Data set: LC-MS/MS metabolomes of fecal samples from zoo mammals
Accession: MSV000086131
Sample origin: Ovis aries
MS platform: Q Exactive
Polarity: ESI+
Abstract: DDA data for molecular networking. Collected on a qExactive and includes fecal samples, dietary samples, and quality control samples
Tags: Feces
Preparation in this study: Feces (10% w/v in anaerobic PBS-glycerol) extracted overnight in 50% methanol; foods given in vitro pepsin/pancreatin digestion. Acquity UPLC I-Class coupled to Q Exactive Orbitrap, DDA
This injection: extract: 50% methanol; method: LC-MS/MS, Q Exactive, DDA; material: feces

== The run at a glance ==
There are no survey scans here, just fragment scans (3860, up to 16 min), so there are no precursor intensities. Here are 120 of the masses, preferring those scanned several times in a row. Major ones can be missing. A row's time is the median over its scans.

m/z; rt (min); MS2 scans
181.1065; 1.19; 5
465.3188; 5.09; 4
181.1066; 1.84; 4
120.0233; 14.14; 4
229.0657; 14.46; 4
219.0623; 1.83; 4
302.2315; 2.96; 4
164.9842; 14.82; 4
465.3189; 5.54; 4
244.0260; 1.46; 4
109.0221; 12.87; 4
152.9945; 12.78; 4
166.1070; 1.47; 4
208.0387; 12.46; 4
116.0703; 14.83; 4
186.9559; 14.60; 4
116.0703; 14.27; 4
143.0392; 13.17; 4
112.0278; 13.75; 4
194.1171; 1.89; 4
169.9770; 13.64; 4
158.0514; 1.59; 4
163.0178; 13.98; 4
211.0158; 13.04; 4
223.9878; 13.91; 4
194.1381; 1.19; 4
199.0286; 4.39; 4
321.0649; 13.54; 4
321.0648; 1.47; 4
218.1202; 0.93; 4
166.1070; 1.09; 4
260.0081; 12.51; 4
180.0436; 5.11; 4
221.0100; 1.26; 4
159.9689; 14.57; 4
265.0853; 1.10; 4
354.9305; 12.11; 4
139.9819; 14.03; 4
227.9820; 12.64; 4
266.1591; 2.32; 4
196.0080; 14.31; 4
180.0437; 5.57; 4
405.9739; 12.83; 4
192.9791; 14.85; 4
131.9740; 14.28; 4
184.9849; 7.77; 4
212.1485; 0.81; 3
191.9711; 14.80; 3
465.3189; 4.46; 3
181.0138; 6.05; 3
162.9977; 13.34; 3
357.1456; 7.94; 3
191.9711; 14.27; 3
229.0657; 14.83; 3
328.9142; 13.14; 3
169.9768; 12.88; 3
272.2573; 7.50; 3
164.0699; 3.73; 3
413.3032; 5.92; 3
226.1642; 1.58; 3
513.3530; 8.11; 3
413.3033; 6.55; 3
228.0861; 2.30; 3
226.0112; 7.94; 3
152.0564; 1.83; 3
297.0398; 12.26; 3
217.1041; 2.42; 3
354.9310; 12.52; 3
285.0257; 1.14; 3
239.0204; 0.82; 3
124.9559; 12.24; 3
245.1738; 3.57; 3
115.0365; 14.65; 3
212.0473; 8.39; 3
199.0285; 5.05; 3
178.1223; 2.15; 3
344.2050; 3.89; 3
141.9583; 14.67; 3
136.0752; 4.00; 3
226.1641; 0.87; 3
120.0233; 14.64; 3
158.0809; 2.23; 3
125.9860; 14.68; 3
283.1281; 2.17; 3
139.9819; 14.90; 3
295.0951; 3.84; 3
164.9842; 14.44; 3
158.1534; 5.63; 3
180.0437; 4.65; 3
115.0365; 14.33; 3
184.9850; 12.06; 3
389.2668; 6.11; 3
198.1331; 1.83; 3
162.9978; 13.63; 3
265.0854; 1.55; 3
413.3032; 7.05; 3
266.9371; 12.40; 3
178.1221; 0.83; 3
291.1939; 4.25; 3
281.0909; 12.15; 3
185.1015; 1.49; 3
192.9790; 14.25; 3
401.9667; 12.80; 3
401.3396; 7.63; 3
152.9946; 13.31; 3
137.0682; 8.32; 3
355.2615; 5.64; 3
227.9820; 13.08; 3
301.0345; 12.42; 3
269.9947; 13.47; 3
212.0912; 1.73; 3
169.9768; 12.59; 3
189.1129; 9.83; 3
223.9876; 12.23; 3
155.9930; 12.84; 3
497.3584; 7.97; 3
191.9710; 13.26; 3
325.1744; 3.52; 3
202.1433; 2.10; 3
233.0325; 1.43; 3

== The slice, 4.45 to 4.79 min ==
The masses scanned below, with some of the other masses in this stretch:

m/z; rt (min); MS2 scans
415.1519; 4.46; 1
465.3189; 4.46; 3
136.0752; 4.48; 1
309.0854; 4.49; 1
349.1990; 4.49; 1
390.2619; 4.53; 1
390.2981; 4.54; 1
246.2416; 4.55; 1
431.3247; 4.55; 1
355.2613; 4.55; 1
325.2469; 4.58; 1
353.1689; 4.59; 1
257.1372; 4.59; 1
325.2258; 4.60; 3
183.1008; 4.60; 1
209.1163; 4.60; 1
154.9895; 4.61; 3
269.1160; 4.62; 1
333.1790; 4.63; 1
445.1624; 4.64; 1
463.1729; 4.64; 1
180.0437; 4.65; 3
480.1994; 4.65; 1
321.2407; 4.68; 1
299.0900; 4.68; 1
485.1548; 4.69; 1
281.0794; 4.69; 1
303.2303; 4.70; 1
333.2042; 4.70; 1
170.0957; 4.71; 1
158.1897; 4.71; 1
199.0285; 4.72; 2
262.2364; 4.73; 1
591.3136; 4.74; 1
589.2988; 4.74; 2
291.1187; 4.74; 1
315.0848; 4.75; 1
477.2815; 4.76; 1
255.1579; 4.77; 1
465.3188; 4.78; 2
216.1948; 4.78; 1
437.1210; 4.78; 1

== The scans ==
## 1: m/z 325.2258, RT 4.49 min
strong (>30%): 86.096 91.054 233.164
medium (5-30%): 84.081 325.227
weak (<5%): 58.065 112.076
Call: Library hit: Denatonium; C21H29N2O; [M]+; CC[N+](CC)(CC(=O)Nc1c(C)cccc1C)Cc1ccccc1. Compound class: Carboxylic acids and derivatives.
Peaks:
  325.227 C21H29N2O+ (precursor)
  233.164 C14H21N2O+
  112.076 C6H10NO+
  91.054 C7H7+ benzyl/tropylium
  86.096 C5H12N+
  84.081 C5H10N+
  58.065 C3H8N+

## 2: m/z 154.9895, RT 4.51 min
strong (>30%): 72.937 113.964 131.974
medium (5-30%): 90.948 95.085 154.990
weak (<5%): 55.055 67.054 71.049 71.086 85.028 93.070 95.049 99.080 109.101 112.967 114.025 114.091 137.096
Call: Reads as inorganic or metal-containing ion. Confidence 0.80.

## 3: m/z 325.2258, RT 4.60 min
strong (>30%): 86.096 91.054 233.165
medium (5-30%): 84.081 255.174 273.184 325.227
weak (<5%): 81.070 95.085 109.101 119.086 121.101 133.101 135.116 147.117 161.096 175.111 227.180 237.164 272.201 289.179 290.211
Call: Likely Denatonium, CC[N+](CC)(CC(=O)Nc1c(C)cccc1C)Cc1ccccc1 (C21H29N2O, [M]+). Confidence 0.83.
Peaks:
  325.227 C21H29N2O+ (precursor)
  255.174 C18H23O+
  233.165 C14H21N2O+
  91.054 C7H7+ benzyl/tropylium
  86.096 C5H12N+
  84.081 C5H10N+
Structure candidates for C21H29N2O [M]+, most likely first:
  Denatonium, CC[N+](CC)(CC(=O)Nc1c(C)cccc1C)Cc1ccccc1, p=83%
  something else, p=17%

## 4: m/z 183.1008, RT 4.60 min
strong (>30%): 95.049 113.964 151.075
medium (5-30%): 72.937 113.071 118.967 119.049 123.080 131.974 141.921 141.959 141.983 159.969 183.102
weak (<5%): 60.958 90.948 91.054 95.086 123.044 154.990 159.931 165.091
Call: Tentative composition C10H15O3+. The call may need more than this one scan. Confidence 0.82.
Peaks:
  183.102 C10H15O3+ (precursor)
  151.075 C9H11O2+
  123.080 C8H11O+
  123.044 C7H7O2+
  119.049 C8H7O+
  95.049 C6H7O+
Structure candidates for C10H14O3 [M+H]+, most likely first:
  4-Ethylsyringol, CCc1cc(OC)c(O)c(OC)c1, p=5%
  2-methoxy-4-(2-methoxyethyl)phenol, COCCc1ccc(O)c(OC)c1, p=5%
  2-ethyl-4,4-dimethoxycyclohexa-2,5-dien-1-one, CCC1=CC(OC)(OC)C=CC1=O, p=5%
  something else, p=85%

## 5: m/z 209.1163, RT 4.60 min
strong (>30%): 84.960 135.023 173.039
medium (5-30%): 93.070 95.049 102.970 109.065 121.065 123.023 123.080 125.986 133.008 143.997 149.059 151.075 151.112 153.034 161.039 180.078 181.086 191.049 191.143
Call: Tentative composition C12H17O3+. Much of the strong signal is not assigned to this ion.

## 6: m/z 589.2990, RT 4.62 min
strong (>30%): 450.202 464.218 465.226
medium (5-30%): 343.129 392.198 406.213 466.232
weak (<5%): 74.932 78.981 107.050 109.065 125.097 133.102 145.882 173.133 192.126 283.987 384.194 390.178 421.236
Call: C33H41N4O6+; most likely C33H40N4O6 as [M+H]+. No structure assigned. Confidence 0.96. Likely class: Tetrapyrroles and derivatives.
Peaks:
  466.232 C26H32N3O5+
  464.218 C26H30N3O5+
  450.202 C25H28N3O5+
  406.213 C24H28N3O3+
  343.129 C18H19N2O5+
Structure candidates for C33H40N4O6 [M+H]+, most likely first:
  CC=C1C(=CC2=NC(=Cc3[nH]c(CC4NC(=O)C(CC)=C4C)c(C)c3CCC(=O)O)C(CCC(=O)O)=C2C)NC(=O)C1C (in silico), p=13%
  something else, p=87%

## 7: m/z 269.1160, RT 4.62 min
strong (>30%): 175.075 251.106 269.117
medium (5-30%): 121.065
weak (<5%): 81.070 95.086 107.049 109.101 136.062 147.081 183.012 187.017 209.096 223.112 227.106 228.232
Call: The ion is C17H17O3+. Confidence 1.00.
Peaks:
  269.117 C17H17O3+ (precursor)
  251.106 C17H15O2+
  175.075 C11H11O2+
  121.065 C8H9O+
  107.049 C7H7O+

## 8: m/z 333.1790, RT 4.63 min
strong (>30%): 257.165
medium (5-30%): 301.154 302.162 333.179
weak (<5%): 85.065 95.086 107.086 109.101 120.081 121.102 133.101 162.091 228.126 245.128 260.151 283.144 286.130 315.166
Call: C18H25N2O4+; most likely C18H24N2O4 as [M+H]+. No structure assigned. Confidence 0.95.
Peaks:
  333.179 C18H25N2O4+ (precursor)
  301.154 C17H21N2O3+
  257.165 C16H21N2O+

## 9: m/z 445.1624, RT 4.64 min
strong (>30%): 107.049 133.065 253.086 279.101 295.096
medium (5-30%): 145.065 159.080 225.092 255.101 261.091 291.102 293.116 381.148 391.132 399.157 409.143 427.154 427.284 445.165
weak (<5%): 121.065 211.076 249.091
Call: C27H25O6+; most likely C27H24O6 as [M+H]+. No structure assigned. Confidence 0.94.
Peaks:
  445.165 C27H25O6+ (precursor)
  427.154 C27H23O5+
  409.143 C27H21O4+
  391.132 C27H19O3+
  381.148 C26H21O3+
  295.096 C18H15O4+
  293.116 C19H17O3+
  291.102 C19H15O3+
  279.101 C18H15O3+
  261.091 C18H13O2+
  255.101 C16H15O3+
  253.086 C16H13O3+
  249.091 C17H13O2+
  211.076 C14H11O2+
  159.080 C11H11O+
  145.065 C10H9O+
  133.065 C9H9O+
  121.065 C8H9O+
  107.049 C7H7O+

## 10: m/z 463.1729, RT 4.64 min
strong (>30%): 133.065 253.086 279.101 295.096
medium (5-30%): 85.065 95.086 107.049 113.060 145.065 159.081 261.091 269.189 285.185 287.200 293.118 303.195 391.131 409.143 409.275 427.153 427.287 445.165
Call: Tentative composition C27H27O7+. Confidence 0.87.
Peaks:
  445.165 C27H25O6+
  427.153 C27H23O5+
  409.143 C27H21O4+
  391.131 C27H19O3+
  295.096 C18H15O4+
  293.118 C19H17O3+
  279.101 C18H15O3+
  261.091 C18H13O2+
  253.086 C16H13O3+
  159.081 C11H11O+
  145.065 C10H9O+
  133.065 C9H9O+
  113.060 C6H9O2+
  107.049 C7H7O+
  95.086 C7H11+
  85.065 C5H9O+

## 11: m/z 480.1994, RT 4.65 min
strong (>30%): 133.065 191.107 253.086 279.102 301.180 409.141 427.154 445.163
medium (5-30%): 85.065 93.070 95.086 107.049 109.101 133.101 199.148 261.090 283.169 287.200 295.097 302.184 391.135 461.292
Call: C27H30NO7+; most likely C27H26O7 as [M+NH4]+. No structure assigned. Confidence 0.98.
Peaks:
  445.163 C27H25O6+
  427.154 C27H23O5+
  301.180 C19H25O3+
  295.097 C18H15O4+
  283.169 C19H23O2+
  279.102 C18H15O3+
  261.090 C18H13O2+
  253.086 C16H13O3+
  199.148 C15H19+
  191.107 C12H15O2+
  133.101 C10H13+
  133.065 C9H9O+
  109.101 C8H13+
  107.049 C7H7O+
  95.086 C7H11+
  93.070 C7H9+
  85.065 C5H9O+

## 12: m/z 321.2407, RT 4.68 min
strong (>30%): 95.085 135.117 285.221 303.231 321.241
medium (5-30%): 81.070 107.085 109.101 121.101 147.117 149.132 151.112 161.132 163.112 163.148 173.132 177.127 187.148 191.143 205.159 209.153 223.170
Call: The ion is C20H33O3+. Confidence 1.00.
Peaks:
  321.241 C20H33O3+ (precursor)
  303.231 C20H31O2+
  285.221 C20H29O+
  223.170 C14H23O2+
  209.153 C13H21O2+
  205.159 C14H21O+
  191.143 C13H19O+
  187.148 C14H19+
  177.127 C12H17O+
  173.132 C13H17+
  163.148 C12H19+
  163.112 C11H15O+
  161.132 C12H17+
  151.112 C10H15O+
  149.132 C11H17+
  147.117 C11H15+
  135.117 C10H15+
  121.101 C9H13+
  109.101 C8H13+
  107.085 C8H11+
  95.085 C7H11+
  81.070 C6H9+

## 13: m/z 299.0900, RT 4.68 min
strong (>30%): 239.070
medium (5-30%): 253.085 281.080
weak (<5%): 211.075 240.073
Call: The ion is C17H15O5+. Confidence 1.00.
Peaks:
  281.080 C17H13O4+
  253.085 C16H13O3+
  239.070 C15H11O3+

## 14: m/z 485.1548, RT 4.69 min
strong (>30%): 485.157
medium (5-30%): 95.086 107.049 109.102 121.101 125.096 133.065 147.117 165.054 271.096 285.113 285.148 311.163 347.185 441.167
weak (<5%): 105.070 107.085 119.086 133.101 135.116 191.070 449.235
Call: Elutes with scan 11, and together they fit one molecule, C27H26O7, as [M+NH4]+ there and [M+Na]+ here. So this ion is probably C27H26NaO7+.
Peaks:
  485.157 C27H26NaO7+ (precursor)
  441.167 C26H26NaO5+
  311.163 C20H23O3+
  285.148 C18H21O3+
  285.113 C17H17O4+
  271.096 C16H15O4+
  191.070 C11H11O3+
  165.054 C9H9O3+
  147.117 C11H15+
  135.116 C10H15+
  133.101 C10H13+
  133.065 C9H9O+
  125.096 C8H13O+
  121.101 C9H13+
  119.086 C9H11+
  109.102 C8H13+
  107.085 C8H11+
  107.049 C7H7O+
  105.070 C8H9+
  95.086 C7H11+

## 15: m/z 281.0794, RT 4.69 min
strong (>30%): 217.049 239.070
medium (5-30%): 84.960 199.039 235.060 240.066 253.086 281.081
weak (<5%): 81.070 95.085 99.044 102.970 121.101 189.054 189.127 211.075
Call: The ion is C17H13O4+. Another ion of the same compound would help confirm this. Confidence 0.94.
Peaks:
  281.081 C17H13O4+ (precursor)
  253.086 C16H13O3+
  239.070 C15H11O3+
  217.049 C12H9O4+
  199.039 C12H7O3+

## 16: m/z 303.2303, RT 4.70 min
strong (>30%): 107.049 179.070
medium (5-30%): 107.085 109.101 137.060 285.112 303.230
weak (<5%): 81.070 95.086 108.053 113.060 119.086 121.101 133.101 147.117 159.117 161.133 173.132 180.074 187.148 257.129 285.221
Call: The ion is C20H31O2+.

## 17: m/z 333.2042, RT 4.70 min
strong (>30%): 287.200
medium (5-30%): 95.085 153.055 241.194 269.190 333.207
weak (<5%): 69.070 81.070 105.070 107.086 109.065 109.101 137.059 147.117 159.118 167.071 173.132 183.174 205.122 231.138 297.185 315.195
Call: C20H29O4+; most likely C20H28O4 as [M+H]+. No structure assigned. Confidence 0.94.
Peaks:
  333.207 C20H29O4+ (precursor)
  287.200 C19H27O2+
  269.190 C19H25O+
  241.194 C18H25+
  159.118 C12H15+
  153.055 C8H9O3+
  107.086 C8H11+
  95.085 C7H11+
  81.070 C6H9+
  69.070 C5H9+
Structure candidates for C20H28O4 [M+H]+, most likely first:
  Gibberellin A12, C=C1CC23CC1CCC2C1(C)CCCC(C)(C(=O)O)C1C3C(=O)O, p=8%
  pinusolidic acid, C=C1CCC2C(C)(C(=O)O)CCCC2(C)C1CCC1=CCOC1=O, p=7%
  CC1CCC2C3(C)CCCC2(OC3=O)C1(C)CCC1=CC(=O)OC1, p=3%
  something else, p=82%

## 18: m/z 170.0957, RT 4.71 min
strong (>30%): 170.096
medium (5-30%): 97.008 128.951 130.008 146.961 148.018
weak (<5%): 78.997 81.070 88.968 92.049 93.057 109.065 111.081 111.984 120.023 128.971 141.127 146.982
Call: Tentative composition C12H12N+.

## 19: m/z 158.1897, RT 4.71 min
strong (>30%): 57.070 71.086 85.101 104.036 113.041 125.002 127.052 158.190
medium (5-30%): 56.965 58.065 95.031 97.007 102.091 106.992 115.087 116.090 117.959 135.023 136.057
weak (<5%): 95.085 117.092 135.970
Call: The ion is C10H24N+.

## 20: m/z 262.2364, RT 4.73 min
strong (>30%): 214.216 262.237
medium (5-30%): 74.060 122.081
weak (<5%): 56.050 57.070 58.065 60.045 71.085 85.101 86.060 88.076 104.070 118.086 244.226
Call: Tentatively N,N-bis(2-hydroxyethyl)decan-1-amine oxide, CCCCCCCCCC[N+]([O-])(CCO)CCO or a related isomer (C14H31NO3, [M+H]+). Confidence 0.65.
Peaks:
  262.237 C14H32NO3+ (precursor)
  244.226 C14H30NO2+
  214.216 C13H28NO+
  122.081 C4H12NO3+
  118.086 C5H12NO2+
  88.076 C4H10NO+
  86.060 C4H8NO+
  74.060 C3H8NO+
  58.065 C3H8N+
  57.070 C4H9+
  56.050 C3H6N+

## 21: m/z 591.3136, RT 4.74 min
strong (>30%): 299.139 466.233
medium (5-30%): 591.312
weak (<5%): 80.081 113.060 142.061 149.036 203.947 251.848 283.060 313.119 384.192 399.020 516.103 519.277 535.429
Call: Tentative composition C31H42F3N4O4+. Confidence 0.51.
Structure candidates for C31H41F3N4O4 [M+H]+, most likely first:
  CC1CN(C(C)CO)C(=O)c2cccc(NC(=O)NC3CCCCC3)c2OC1CN(C)Cc1ccc(C(F)(F)F)cc1, p=16%
  something else, p=84%

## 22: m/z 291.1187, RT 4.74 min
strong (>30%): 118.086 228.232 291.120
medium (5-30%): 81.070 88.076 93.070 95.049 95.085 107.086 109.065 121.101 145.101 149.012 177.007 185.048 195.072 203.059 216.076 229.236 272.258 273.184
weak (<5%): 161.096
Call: Tentative composition C14H20NaO5+. This scan alone may not settle the call.

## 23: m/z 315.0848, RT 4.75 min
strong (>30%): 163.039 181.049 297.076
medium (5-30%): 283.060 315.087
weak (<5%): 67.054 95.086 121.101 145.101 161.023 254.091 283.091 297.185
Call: The ion is C17H15O6+. Confidence 0.99.
Peaks:
  315.087 C17H15O6+ (precursor)
  297.076 C17H13O5+
  283.060 C16H11O5+
  181.049 C9H9O4+
  163.039 C9H7O3+

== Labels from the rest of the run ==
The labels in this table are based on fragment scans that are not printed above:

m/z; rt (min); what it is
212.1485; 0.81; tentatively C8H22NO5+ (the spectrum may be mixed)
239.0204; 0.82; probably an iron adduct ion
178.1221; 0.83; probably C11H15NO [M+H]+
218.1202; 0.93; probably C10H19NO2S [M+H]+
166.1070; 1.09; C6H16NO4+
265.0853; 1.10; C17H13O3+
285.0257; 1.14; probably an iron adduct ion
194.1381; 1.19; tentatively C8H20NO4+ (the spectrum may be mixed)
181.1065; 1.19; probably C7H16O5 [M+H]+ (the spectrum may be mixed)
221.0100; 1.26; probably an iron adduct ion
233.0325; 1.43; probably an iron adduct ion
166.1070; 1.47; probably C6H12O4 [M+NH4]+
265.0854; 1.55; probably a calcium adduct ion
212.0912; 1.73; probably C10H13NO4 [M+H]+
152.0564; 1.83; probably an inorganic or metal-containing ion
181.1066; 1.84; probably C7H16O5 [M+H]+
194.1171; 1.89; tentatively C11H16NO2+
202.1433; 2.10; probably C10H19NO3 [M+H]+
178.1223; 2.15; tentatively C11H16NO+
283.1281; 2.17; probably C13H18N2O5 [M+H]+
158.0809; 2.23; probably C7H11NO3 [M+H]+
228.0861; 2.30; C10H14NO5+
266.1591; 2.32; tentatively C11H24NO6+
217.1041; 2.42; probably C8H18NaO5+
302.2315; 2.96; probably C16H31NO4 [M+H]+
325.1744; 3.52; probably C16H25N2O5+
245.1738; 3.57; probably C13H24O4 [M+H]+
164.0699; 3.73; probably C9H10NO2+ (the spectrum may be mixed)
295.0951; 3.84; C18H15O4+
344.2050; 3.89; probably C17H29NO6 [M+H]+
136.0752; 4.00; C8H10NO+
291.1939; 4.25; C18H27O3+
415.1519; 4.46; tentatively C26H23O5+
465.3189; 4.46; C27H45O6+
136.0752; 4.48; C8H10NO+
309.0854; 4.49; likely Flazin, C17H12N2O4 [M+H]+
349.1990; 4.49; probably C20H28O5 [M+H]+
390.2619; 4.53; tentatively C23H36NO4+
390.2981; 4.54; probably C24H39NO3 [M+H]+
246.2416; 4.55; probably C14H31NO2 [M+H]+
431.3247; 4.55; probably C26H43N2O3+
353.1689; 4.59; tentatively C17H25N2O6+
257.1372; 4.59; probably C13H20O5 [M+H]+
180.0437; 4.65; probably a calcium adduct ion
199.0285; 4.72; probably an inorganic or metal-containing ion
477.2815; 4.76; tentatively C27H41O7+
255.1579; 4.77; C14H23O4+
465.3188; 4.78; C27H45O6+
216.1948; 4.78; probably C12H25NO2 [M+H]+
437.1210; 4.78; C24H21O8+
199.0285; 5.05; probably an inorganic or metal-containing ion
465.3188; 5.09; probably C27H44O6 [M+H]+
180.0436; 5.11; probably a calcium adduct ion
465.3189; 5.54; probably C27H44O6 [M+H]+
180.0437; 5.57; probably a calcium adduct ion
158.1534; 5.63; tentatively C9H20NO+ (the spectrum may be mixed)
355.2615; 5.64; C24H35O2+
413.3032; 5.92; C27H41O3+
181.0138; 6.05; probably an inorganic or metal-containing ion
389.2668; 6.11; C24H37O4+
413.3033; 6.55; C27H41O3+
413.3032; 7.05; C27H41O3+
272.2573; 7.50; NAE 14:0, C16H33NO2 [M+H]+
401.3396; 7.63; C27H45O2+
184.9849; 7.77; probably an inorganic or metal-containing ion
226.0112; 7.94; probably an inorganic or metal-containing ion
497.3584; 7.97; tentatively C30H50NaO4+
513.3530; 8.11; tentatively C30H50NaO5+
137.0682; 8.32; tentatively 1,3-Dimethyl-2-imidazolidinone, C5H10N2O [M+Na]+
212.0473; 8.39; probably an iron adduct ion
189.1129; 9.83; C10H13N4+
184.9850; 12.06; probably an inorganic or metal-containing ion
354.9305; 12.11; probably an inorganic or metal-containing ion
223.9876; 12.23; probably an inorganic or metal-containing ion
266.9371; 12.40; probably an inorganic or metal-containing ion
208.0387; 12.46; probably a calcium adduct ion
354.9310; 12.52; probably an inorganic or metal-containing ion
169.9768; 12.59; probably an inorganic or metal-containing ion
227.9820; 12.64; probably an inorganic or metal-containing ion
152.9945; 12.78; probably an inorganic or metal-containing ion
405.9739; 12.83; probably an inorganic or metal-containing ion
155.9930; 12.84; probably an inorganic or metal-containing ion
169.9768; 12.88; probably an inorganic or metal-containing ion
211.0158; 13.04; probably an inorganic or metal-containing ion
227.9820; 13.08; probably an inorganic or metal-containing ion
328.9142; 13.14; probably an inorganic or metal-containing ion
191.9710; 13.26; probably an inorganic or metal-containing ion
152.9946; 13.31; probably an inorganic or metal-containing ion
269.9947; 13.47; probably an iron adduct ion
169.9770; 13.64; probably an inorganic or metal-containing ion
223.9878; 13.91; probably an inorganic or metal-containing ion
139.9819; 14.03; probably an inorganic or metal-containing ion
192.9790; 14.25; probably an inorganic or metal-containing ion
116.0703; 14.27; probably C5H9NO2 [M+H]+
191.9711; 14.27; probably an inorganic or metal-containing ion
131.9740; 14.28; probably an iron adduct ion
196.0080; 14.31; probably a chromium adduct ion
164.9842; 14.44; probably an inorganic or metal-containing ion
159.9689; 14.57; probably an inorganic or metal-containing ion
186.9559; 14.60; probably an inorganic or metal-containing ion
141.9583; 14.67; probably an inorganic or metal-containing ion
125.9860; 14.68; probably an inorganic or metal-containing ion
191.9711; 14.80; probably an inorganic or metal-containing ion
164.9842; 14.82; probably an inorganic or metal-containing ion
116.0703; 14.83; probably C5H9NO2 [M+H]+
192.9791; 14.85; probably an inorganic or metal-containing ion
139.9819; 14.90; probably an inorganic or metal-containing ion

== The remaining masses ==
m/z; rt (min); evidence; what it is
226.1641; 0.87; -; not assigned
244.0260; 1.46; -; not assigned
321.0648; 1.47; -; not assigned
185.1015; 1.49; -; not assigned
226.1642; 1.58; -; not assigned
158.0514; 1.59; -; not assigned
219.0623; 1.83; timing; probably [M+K]+ of the molecule that gives 181.1066 (C7H16O5)
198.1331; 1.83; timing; probably [M+NH4]+ of the molecule that gives 181.1066 (C7H16O5)
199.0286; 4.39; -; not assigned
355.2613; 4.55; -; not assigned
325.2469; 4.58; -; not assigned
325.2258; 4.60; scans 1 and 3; putatively Denatonium, C21H29N2O [M]+, usually a lab contaminant
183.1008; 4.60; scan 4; tentatively C10H15O3+
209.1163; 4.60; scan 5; tentatively C12H17O3+ (the spectrum may be mixed)
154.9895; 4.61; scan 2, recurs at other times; probably an inorganic or metal-containing ion (perhaps background, or a peak's tail)
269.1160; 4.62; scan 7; C17H17O3+
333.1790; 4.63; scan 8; probably C18H24N2O4 [M+H]+
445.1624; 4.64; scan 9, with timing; probably [M+H-H2O]+ of the molecule that gives 480.1994 (C27H26O7)
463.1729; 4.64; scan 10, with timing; probably [M+H]+ of the molecule that gives 480.1994 (C27H26O7)
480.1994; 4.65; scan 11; probably C27H26O7 [M+NH4]+
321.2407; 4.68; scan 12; C20H33O3+
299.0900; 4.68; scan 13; C17H15O5+
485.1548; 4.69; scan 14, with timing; probably [M+Na]+ of the molecule that gives 480.1994 (C27H26O7)
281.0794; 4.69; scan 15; probably C17H13O4+
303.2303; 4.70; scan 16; probably C20H31O2+
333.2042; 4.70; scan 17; probably C20H28O4 [M+H]+
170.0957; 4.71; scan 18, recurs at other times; tentatively C12H12N+ (perhaps background, or a peak's tail)
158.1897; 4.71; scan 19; probably C10H24N+
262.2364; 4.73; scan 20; tentatively N,N-bis(2-hydroxyethyl)decan-1-amine oxide or an isomer, C14H31NO3 [M+H]+, usually a lab contaminant
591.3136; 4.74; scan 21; tentatively C31H42F3N4O4+
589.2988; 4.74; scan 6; probably C33H40N4O6 [M+H]+
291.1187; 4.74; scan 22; tentatively C14H20NaO5+
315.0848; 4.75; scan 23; C17H15O6+
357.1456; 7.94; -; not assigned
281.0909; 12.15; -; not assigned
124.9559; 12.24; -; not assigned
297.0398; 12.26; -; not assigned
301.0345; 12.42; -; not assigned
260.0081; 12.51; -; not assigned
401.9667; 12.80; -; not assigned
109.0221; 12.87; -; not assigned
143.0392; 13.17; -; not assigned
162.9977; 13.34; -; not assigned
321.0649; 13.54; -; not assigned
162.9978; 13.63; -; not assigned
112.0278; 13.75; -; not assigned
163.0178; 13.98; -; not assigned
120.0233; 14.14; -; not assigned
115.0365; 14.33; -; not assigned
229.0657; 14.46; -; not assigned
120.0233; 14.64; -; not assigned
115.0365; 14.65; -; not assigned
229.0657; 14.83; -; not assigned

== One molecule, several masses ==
- At 1.84 min, 3 masses probably come from one molecule, C7H16O5: 181.1066 [M+H]+, 198.1331 [M+NH4]+ and 219.0623 [M+K]+.
- At 4.65 min, 4 masses probably come from one molecule, C27H26O7: 480.1994 [M+NH4]+, 463.1729 [M+H]+, 485.1548 [M+Na]+ and 445.1624 [M+H-H2O]+.